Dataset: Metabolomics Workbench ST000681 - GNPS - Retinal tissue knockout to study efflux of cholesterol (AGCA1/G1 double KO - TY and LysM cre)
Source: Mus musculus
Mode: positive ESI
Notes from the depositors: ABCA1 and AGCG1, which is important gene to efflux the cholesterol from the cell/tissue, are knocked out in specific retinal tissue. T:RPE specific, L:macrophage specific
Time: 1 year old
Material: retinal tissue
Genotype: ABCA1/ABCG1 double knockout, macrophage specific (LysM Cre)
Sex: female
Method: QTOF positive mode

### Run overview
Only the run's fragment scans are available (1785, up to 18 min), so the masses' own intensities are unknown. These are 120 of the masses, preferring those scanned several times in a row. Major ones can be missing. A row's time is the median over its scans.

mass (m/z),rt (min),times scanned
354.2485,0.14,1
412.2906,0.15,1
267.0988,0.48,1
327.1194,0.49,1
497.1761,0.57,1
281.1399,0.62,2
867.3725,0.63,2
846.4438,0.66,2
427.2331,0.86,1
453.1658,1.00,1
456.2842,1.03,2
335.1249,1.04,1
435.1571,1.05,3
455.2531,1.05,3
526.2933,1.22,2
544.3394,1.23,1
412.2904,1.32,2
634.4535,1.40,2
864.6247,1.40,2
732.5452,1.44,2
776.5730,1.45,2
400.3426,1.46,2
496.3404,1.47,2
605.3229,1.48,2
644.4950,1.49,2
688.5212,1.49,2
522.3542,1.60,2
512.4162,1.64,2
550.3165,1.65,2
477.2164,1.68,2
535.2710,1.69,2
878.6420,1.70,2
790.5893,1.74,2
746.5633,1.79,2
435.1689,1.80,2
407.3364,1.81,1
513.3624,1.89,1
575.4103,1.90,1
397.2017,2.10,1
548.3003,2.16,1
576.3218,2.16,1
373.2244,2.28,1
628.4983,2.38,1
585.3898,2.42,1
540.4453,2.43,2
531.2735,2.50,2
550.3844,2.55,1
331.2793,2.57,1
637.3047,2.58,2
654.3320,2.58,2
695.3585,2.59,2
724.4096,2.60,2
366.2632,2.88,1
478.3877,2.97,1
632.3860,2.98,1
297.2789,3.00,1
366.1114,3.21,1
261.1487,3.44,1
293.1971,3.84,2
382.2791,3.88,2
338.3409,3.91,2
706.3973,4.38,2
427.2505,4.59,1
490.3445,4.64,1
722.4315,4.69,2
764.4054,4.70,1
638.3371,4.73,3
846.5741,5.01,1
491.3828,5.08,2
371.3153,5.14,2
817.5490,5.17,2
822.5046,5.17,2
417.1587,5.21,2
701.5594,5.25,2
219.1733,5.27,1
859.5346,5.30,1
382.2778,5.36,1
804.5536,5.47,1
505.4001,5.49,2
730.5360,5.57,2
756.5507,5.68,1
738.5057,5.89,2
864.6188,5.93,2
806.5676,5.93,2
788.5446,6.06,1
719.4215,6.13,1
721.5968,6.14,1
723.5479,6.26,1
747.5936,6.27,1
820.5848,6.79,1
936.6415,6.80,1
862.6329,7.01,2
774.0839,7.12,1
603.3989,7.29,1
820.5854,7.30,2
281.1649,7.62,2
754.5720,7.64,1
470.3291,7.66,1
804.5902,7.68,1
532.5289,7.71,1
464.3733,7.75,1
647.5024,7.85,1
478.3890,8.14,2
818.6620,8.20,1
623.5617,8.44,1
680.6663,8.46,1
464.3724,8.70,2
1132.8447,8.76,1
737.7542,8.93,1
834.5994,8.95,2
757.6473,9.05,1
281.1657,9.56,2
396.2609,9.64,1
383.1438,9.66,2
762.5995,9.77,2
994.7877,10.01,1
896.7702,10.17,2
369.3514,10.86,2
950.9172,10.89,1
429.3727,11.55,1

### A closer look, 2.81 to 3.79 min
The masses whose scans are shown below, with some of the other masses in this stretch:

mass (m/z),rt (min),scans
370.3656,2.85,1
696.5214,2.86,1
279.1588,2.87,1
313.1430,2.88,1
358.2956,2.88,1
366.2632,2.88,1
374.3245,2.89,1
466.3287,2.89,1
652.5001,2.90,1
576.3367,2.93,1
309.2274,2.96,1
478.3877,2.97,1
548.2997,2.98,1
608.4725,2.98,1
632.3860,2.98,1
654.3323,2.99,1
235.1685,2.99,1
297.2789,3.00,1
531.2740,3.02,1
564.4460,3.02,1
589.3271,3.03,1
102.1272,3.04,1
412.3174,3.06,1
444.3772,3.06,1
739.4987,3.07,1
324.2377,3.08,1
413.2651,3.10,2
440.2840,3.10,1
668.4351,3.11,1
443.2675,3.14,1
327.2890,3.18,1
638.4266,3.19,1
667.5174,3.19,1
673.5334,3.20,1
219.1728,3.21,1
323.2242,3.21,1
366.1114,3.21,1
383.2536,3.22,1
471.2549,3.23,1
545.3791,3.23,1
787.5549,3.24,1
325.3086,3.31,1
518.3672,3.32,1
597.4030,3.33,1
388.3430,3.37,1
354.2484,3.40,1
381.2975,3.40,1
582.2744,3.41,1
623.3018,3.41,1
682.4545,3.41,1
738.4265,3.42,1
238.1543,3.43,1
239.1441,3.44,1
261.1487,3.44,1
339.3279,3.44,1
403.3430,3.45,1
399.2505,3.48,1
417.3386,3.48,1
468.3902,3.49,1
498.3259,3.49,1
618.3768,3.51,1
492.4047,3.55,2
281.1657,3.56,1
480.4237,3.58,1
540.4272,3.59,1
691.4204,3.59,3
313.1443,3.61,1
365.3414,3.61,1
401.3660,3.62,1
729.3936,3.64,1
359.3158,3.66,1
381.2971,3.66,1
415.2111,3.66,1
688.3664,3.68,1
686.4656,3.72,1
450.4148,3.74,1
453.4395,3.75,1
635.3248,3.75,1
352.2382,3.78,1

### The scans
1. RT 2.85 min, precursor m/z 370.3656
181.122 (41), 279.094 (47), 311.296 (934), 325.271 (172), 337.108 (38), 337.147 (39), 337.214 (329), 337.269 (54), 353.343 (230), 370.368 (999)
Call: Tentative composition C23H48NO2+. This scan alone may not settle the call. Estimated probability 0.66.
Structure candidates for C23H48NO2 [M]+, most likely first:
  39% Choline stearate, CCCCCCCCCCCCCCCCCC(=O)OCC[N+](C)(C)C
  61% none of these
Peak formulas, by exact mass:
  311.296 C20H39O2+ loss of C3H9N
  353.343 C23H45O2+ loss of NH3
  370.368 C23H48NO2+ (precursor)

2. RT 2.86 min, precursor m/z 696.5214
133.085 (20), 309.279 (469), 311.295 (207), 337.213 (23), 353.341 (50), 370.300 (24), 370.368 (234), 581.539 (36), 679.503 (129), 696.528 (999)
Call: Tentative composition C36H74NO11+. This scan alone may not settle the call. Estimated probability 0.63.
Peak formulas, by exact mass:
  133.085 C6H13O3+
  309.279 C20H37O2+
  311.295 C20H39O2+
  337.213 C23H29O2+
  353.341 C23H45O2+
  370.368 C23H48NO2+
  679.503 C36H71O11+ loss of NH3
  696.528 C36H74NO11+ (precursor)

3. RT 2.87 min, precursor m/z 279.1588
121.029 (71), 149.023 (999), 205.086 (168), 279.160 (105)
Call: Tentatively Dibutyl phthalate, CCCCOC(=O)c1ccccc1C(=O)OCCCC or a related isomer (C16H22O4, [M+H]+). Estimated probability 0.52.
Structure candidates for C16H22O4 [M+H]+, most likely first:
  36% Dibutyl phthalate, CCCCOC(=O)c1ccccc1C(=O)OCCCC
  9% Octyl hydrogen phthalate, CCCCCCCCOC(=O)c1ccccc1C(=O)O
  9% Butyl isobutyl phthalate, CCCCOC(=O)c1ccccc1C(=O)OCC(C)C
  6% Diisobutyl phthalate, CC(C)COC(=O)c1ccccc1C(=O)OCC(C)C
  40% none of these
Peak formulas, by exact mass:
  121.029 C7H5O2+
  149.023 C8H5O3+
  205.086 C12H13O3+ loss of C4H10O
  279.160 C16H23O4+ (precursor)

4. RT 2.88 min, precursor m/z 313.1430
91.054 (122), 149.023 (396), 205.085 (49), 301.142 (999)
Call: Likely Benzyl butyl phthalate, CCCCOC(=O)c1ccccc1C(=O)OCc1ccccc1 or a close isomer (C19H20O4, [M+H]+). Estimated probability 0.84.
Structure candidates for C19H20O4 [M+H]+, most likely first:
  27% Benzyl butyl phthalate, CCCCOC(=O)c1ccccc1C(=O)OCc1ccccc1
  73% none of these
Peak formulas, by exact mass:
  91.054 C7H7+
  149.023 C8H5O3+
  205.085 C12H13O3+

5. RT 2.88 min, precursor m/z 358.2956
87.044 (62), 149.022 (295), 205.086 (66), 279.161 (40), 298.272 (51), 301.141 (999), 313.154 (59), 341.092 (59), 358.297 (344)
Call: Tentative composition C20H40NO4+. This scan alone may not settle the call. Much of the strong signal is not assigned to this ion.

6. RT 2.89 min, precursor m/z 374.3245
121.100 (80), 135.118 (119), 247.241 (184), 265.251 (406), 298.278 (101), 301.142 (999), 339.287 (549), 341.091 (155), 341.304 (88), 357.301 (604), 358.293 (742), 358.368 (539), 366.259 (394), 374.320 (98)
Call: Ion formula C21H44NO4+; adduct and structure open. This scan alone may not settle the call. Estimated probability 0.93.
Peak formulas, by exact mass:
  121.100 C9H13+
  247.241 C18H31+
  265.251 C18H33O+
  339.287 C21H39O3+ loss of H2O + NH3
  357.301 C21H41O4+ loss of NH3
  358.293 C20H40NO4+ loss of CH4

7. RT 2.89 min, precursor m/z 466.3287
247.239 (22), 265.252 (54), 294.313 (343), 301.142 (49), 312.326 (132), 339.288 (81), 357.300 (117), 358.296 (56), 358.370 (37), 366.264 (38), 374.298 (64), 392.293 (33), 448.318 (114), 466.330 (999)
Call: Ion C23H49NO6P+, likely [M+H]+ of C23H48NO6P; structure open. Estimated probability 0.96.
Peak formulas, by exact mass:
  265.252 C18H33O+
  294.313 C20H40N+
  312.326 C20H42NO+
  339.288 C21H39O3+
  392.293 C20H43NO4P+ loss of C3H6O2
  448.318 C23H47NO5P+ loss of H2O
  466.330 C23H49NO6P+ (precursor)

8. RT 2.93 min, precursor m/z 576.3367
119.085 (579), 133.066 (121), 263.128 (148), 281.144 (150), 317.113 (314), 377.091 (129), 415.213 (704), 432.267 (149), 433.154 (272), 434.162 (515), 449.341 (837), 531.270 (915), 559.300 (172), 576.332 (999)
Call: Small ions: 119.085 C9H11+.

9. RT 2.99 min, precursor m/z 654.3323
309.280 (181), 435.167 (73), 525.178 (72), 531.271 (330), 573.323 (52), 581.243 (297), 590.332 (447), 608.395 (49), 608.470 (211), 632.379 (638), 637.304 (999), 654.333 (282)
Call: Tentative composition C33H54NO8P2+. This spectrum alone may not be enough to confirm it.

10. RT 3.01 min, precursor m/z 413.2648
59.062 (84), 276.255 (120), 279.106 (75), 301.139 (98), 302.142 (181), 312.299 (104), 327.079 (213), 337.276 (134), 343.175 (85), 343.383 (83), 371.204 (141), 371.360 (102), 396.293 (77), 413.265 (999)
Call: No annotation.

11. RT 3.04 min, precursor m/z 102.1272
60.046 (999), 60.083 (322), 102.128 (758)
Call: Tentative composition C6H16N+. Much of the strong signal is not assigned to this ion.

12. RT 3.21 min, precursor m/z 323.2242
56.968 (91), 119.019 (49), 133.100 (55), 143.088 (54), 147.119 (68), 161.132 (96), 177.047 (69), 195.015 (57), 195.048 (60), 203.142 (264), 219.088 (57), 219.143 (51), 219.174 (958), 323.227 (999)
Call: Small ions: 161.132 C12H17+, 133.100 C10H13+.

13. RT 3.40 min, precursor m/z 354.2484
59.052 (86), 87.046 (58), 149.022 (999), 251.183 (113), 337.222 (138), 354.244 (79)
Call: Tentative composition C16H36NO7+. This spectrum alone may not be enough to confirm it. Much of the strong signal is not assigned to this ion.

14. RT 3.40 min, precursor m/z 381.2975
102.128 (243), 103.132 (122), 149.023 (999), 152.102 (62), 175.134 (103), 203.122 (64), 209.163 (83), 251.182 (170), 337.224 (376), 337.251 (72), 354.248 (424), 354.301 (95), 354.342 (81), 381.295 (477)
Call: Tentative composition C21H42NaO4+. This ion alone may not settle the call.

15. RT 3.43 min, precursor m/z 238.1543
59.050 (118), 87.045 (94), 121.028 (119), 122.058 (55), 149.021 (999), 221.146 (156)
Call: Small ions: 87.045 C4H7O2+, 59.050 C3H7O+.

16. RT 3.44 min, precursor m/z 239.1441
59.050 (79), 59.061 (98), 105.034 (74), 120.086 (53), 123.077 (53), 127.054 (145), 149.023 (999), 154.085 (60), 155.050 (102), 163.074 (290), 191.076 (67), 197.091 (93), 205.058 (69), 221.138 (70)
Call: Small ions: 127.054 C10H7+, 59.061 C2H7N2+, 59.050 C3H7O+.

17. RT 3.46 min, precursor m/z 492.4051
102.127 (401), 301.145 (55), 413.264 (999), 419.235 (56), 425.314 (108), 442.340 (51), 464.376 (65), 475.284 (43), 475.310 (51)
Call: Tentative composition C30H54NO4+. This spectrum alone may not be enough to confirm it. Much of the strong signal is not assigned to this ion.

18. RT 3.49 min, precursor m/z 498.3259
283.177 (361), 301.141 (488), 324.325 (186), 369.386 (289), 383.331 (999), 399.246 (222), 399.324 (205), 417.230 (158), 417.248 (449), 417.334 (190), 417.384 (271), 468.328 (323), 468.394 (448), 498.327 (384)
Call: Tentative composition C27H48NO5S+.

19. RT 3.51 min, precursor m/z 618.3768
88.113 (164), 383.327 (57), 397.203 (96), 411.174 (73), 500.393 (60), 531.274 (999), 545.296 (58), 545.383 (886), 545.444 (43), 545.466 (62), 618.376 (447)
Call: Small ions: 88.113 C5H14N+. Tentative formulas, best first: C31H57NO9P+ 0.16.

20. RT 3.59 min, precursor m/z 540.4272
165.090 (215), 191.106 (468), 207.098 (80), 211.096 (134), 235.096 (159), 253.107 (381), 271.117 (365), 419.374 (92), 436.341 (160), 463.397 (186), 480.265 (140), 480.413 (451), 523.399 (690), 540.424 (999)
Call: Tentative composition C31H58NO6+. Estimated probability 0.69.
Peak formulas, by exact mass:
  165.090 C10H13O2+
  191.106 C12H15O2+
  211.096 C11H15O4+
  235.096 C13H15O4+
  253.107 C13H17O5+
  271.117 C13H19O6+
  419.374 C24H51O5+
  436.341 C26H46NO4+
  463.397 C26H55O6+ loss of C5H3N
  523.399 C31H55O6+ loss of NH3
  540.424 C31H58NO6+ (precursor)

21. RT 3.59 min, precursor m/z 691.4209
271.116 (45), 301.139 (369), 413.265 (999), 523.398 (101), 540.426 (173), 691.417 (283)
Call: Ion C40H60NaO8+, likely [M+Na]+ of C40H60O8; structure open. Estimated probability 0.77.
Structure candidates for C40H60O8 [M+Na]+, most likely first:
  14% CCC(C)C(=O)c1c(O)c(CC=C(C)C)c(O)c(C(CCCCC(C)C)c2c(O)c(CC=C(C)C)c(O)c(C(O)C(C)CC)c2O)c1O (in silico)
  86% none of these
Peak formulas, by exact mass:
  301.139 C16H22NaO4+
  540.426 C37H57NaO+•
  691.417 C40H60NaO8+ (precursor)

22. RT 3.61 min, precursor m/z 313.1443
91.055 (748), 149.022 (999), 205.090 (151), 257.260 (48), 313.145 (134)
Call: Ion formula C19H21O4+; adduct and structure open. This scan alone may not settle the call. Much of the strong signal is not assigned to this ion.

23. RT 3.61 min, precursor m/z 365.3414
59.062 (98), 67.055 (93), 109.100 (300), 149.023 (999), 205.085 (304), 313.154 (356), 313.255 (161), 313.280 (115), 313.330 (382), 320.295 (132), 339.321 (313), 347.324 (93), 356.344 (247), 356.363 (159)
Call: Small ions: 67.055 C5H7+.

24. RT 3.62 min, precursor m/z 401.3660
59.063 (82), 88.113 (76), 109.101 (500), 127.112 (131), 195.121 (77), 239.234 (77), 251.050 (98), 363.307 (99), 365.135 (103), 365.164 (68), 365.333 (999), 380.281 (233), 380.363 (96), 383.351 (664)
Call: Small ions: 127.112 C8H15O+, 109.101 C8H13+, 88.113 C5H14N+.

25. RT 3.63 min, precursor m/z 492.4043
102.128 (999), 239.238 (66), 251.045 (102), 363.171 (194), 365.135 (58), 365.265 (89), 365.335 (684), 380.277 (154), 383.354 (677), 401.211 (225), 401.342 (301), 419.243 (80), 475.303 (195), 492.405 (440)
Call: Tentative composition C30H54NO4+. This scan alone may not settle the call. Estimated probability 0.79.
Peak formulas, by exact mass:
  102.128 C6H16N+
  380.277 C22H38NO4+
  383.354 C27H45N+•
  401.342 C27H45O2+ loss of C3H9NO2
  492.405 C30H54NO4+ (precursor)

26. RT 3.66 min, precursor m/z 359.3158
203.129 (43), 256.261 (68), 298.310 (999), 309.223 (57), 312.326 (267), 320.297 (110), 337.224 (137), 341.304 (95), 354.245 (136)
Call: Ion formula C21H43O4+; adduct and structure open.

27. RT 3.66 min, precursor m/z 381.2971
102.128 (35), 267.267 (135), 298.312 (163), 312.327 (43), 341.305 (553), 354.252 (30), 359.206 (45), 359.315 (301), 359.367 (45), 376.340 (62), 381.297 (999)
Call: A weak lead: MG 18:0, C21H42O4, [M+Na]+. This ion alone may not settle the call. Estimated probability 0.59.
Peak formulas, by exact mass:
  267.267 C18H35O+
  341.305 C21H41O3+ loss of HNaO
  381.297 C21H42NaO4+ (precursor)

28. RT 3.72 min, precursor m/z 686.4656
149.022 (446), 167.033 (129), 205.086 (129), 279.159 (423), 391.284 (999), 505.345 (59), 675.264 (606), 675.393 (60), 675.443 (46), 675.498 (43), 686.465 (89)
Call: Tentative composition C40H64NO8+. This ion alone may not settle the call. Estimated probability 0.51.
Peak formulas, by exact mass:
  149.022 C8H5O3+
  167.033 C8H7O4+
  205.086 C12H13O3+
  279.159 C16H23O4+
  391.284 C24H39O4+
  686.465 C40H64NO8+ (precursor)

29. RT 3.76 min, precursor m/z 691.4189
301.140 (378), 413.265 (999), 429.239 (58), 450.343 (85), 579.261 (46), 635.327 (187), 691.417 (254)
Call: Ion C40H60NaO8+, likely [M+Na]+ of C40H60O8; structure open. This scan alone may not settle the call. Estimated probability 0.72.
Structure candidates for C40H60O8 [M+Na]+, most likely first:
  10% CCC(C)C(=O)c1c(O)c(CC=C(C)C)c(O)c(C(CCCCC(C)C)c2c(O)c(CC=C(C)C)c(O)c(C(O)C(C)CC)c2O)c1O (in silico)
  90% none of these
Peak formulas, by exact mass:
  301.140 C16H22NaO4+
  413.265 C24H38NaO4+
  429.239 C27H34NaO3+
  691.417 C40H60NaO8+ (precursor)

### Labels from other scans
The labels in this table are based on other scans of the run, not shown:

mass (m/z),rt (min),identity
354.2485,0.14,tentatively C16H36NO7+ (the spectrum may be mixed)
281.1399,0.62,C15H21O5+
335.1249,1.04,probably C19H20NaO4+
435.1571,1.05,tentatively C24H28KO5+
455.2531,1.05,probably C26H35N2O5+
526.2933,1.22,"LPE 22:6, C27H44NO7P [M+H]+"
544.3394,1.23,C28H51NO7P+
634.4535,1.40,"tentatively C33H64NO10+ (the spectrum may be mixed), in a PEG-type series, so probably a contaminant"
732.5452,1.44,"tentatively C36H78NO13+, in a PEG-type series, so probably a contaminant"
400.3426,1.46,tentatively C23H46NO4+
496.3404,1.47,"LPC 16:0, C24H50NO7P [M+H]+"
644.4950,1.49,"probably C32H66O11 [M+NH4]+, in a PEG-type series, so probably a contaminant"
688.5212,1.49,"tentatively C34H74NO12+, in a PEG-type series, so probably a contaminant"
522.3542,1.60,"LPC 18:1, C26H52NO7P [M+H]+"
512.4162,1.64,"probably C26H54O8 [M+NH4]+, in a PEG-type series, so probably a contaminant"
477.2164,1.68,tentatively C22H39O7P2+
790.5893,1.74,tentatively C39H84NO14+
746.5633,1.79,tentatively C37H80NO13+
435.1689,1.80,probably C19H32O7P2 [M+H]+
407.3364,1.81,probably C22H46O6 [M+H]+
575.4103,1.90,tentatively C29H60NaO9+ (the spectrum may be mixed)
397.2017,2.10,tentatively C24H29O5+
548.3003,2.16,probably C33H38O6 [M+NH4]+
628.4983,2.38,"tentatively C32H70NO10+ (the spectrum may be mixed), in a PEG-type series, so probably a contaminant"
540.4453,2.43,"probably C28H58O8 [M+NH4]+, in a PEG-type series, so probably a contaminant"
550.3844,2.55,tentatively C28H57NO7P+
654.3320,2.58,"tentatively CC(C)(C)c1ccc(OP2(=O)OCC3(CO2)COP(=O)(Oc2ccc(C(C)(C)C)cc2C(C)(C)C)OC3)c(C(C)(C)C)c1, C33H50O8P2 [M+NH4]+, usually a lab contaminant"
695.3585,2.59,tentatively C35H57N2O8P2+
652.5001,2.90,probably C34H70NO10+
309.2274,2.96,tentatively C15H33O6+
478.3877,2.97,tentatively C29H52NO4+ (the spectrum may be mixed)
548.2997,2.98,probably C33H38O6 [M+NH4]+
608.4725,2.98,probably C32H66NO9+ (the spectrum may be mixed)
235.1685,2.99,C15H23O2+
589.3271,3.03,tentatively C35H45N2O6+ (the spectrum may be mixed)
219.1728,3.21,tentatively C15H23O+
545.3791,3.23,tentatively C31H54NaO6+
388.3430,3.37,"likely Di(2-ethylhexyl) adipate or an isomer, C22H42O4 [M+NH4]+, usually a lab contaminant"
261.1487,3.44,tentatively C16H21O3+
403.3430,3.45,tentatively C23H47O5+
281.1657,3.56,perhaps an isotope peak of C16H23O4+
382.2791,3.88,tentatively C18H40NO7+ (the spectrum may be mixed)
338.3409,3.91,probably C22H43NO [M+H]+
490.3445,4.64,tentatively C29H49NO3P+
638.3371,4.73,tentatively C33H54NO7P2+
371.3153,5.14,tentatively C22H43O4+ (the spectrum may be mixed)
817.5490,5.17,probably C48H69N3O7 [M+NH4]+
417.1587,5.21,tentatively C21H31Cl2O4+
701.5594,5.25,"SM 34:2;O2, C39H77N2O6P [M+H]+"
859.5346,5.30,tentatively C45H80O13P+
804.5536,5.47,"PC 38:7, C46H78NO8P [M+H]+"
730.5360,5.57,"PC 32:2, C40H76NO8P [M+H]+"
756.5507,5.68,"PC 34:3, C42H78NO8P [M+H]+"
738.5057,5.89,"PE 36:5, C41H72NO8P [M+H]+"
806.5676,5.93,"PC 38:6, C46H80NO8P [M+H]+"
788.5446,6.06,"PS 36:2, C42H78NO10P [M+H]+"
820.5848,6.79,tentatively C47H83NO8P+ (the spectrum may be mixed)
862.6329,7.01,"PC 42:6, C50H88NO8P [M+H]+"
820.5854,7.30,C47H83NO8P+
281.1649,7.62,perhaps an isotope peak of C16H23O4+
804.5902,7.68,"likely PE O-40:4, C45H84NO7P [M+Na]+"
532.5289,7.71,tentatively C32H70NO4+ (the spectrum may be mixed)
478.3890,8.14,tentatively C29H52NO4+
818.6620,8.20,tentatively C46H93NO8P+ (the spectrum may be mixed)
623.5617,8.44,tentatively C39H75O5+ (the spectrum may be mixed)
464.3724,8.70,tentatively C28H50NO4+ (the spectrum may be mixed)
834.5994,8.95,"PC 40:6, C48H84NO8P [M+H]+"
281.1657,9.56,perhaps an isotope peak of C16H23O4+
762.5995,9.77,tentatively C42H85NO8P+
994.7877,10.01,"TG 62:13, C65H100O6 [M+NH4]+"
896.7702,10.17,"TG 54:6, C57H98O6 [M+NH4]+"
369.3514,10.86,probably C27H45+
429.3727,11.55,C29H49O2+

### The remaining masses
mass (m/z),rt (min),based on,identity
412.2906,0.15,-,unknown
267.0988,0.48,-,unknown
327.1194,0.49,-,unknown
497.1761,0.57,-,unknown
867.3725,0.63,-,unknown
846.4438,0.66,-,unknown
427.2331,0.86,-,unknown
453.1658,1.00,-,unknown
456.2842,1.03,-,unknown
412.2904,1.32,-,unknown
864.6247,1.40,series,"likely a PEG-type polymer or detergent, one of a series 44.026 Da apart in neutral mass"
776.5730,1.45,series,"likely a PEG-type polymer or detergent, one of a series 44.026 Da apart in neutral mass"
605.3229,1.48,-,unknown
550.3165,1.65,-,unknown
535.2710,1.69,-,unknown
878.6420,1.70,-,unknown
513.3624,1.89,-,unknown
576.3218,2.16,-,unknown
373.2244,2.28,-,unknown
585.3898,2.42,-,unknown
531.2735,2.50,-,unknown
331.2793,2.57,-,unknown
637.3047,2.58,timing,"probably [M+H]+ of the molecule that gives 654.3320 (C33H50O8P2), usually a lab contaminant"
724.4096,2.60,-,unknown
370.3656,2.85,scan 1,tentatively C23H48NO2+
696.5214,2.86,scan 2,tentatively C36H74NO11+
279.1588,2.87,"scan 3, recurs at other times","tentatively Dibutyl phthalate or an isomer, C16H22O4 [M+H]+, usually a lab contaminant (perhaps background, or a peak's tail)"
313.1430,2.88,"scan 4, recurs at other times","likely Benzyl butyl phthalate or an isomer, C19H20O4 [M+H]+, usually a lab contaminant (perhaps background, or a peak's tail)"
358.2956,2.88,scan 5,tentatively C20H40NO4+ (the spectrum may be mixed)
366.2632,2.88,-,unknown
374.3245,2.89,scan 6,probably C21H44NO4+
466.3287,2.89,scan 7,probably C23H48NO6P [M+H]+
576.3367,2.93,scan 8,unknown
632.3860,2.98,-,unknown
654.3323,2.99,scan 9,tentatively C33H54NO8P2+
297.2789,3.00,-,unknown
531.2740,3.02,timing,probably [M+H]+ of the molecule that gives 548.2997 (C33H38O6)
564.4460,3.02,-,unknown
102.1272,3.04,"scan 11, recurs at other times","tentatively C6H16N+ (the spectrum may be mixed) (perhaps background, or a peak's tail)"
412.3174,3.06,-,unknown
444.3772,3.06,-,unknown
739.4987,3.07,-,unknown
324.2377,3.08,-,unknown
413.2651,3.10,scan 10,unknown
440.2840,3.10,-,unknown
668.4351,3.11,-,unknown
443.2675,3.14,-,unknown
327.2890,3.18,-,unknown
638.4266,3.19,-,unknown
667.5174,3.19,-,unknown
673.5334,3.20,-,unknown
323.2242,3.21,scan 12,unknown
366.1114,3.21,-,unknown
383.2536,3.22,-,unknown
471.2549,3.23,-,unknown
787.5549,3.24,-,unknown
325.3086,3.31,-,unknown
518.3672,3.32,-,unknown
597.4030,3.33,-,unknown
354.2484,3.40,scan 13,tentatively C16H36NO7+ (the spectrum may be mixed)
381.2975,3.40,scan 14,tentatively C21H42NaO4+
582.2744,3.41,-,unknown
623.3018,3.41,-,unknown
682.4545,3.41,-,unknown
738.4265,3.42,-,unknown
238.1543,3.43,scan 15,unknown
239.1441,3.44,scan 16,unknown
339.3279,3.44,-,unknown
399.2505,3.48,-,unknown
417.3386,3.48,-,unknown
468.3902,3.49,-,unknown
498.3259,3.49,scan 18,tentatively C27H48NO5S+
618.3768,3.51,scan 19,unknown
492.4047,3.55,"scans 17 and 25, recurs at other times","tentatively C30H54NO4+ (the spectrum may be mixed) (perhaps background, or a peak's tail)"
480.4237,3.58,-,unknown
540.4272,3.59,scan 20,tentatively C31H58NO6+
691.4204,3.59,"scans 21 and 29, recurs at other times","probably C40H60O8 [M+Na]+ (perhaps background, or a peak's tail)"
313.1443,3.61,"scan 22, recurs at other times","probably C19H21O4+ (the spectrum may be mixed) (perhaps background, or a peak's tail)"
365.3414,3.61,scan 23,unknown
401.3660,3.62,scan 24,unknown
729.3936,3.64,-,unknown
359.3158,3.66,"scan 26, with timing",probably [M+H]+ of the molecule that gives 381.2971 (tentatively MG 18:0)
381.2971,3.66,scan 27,"tentatively MG 18:0, C21H42O4 [M+Na]+"
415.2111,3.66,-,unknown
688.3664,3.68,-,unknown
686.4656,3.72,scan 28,tentatively C40H64NO8+
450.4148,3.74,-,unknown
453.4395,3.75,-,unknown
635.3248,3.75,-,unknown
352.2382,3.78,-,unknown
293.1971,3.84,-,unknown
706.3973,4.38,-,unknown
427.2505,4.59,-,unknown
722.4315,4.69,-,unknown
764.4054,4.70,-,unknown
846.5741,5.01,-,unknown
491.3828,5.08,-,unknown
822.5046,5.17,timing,probably [M+Na]+ of the molecule that gives 817.5490 (C48H69N3O7)
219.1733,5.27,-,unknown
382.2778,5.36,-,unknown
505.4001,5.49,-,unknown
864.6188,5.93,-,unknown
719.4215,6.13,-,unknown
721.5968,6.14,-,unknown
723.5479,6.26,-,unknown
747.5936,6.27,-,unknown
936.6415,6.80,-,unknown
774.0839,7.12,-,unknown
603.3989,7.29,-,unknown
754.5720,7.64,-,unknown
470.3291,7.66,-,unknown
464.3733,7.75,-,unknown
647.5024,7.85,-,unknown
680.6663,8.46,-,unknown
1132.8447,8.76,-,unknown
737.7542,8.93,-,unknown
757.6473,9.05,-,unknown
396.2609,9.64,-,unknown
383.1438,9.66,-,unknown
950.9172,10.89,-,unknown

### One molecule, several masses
- At 2.58 min, 2 masses probably come from one molecule, tentatively CC(C)(C)c1ccc(OP2(=O)OCC3(CO2)COP(=O)(Oc2ccc(C(C)(C)C)cc2C(C)(C)C)OC3)c(C(C)(C)C)c1 (C33H50O8P2), usually a lab contaminant: 654.3320 [M+NH4]+ and 637.3047 [M+H]+.
- At 2.98 min, 2 masses probably come from one molecule, C33H38O6: 548.2997 [M+NH4]+ and 531.2740 [M+H]+.
- At 3.66 min, 2 masses probably come from one molecule, tentatively MG 18:0 (C21H42O4): 381.2971 [M+Na]+ and 359.3158 [M+H]+.
- At 5.17 min, 2 masses probably come from one molecule, C48H69N3O7: 817.5490 [M+NH4]+ and 822.5046 [M+Na]+.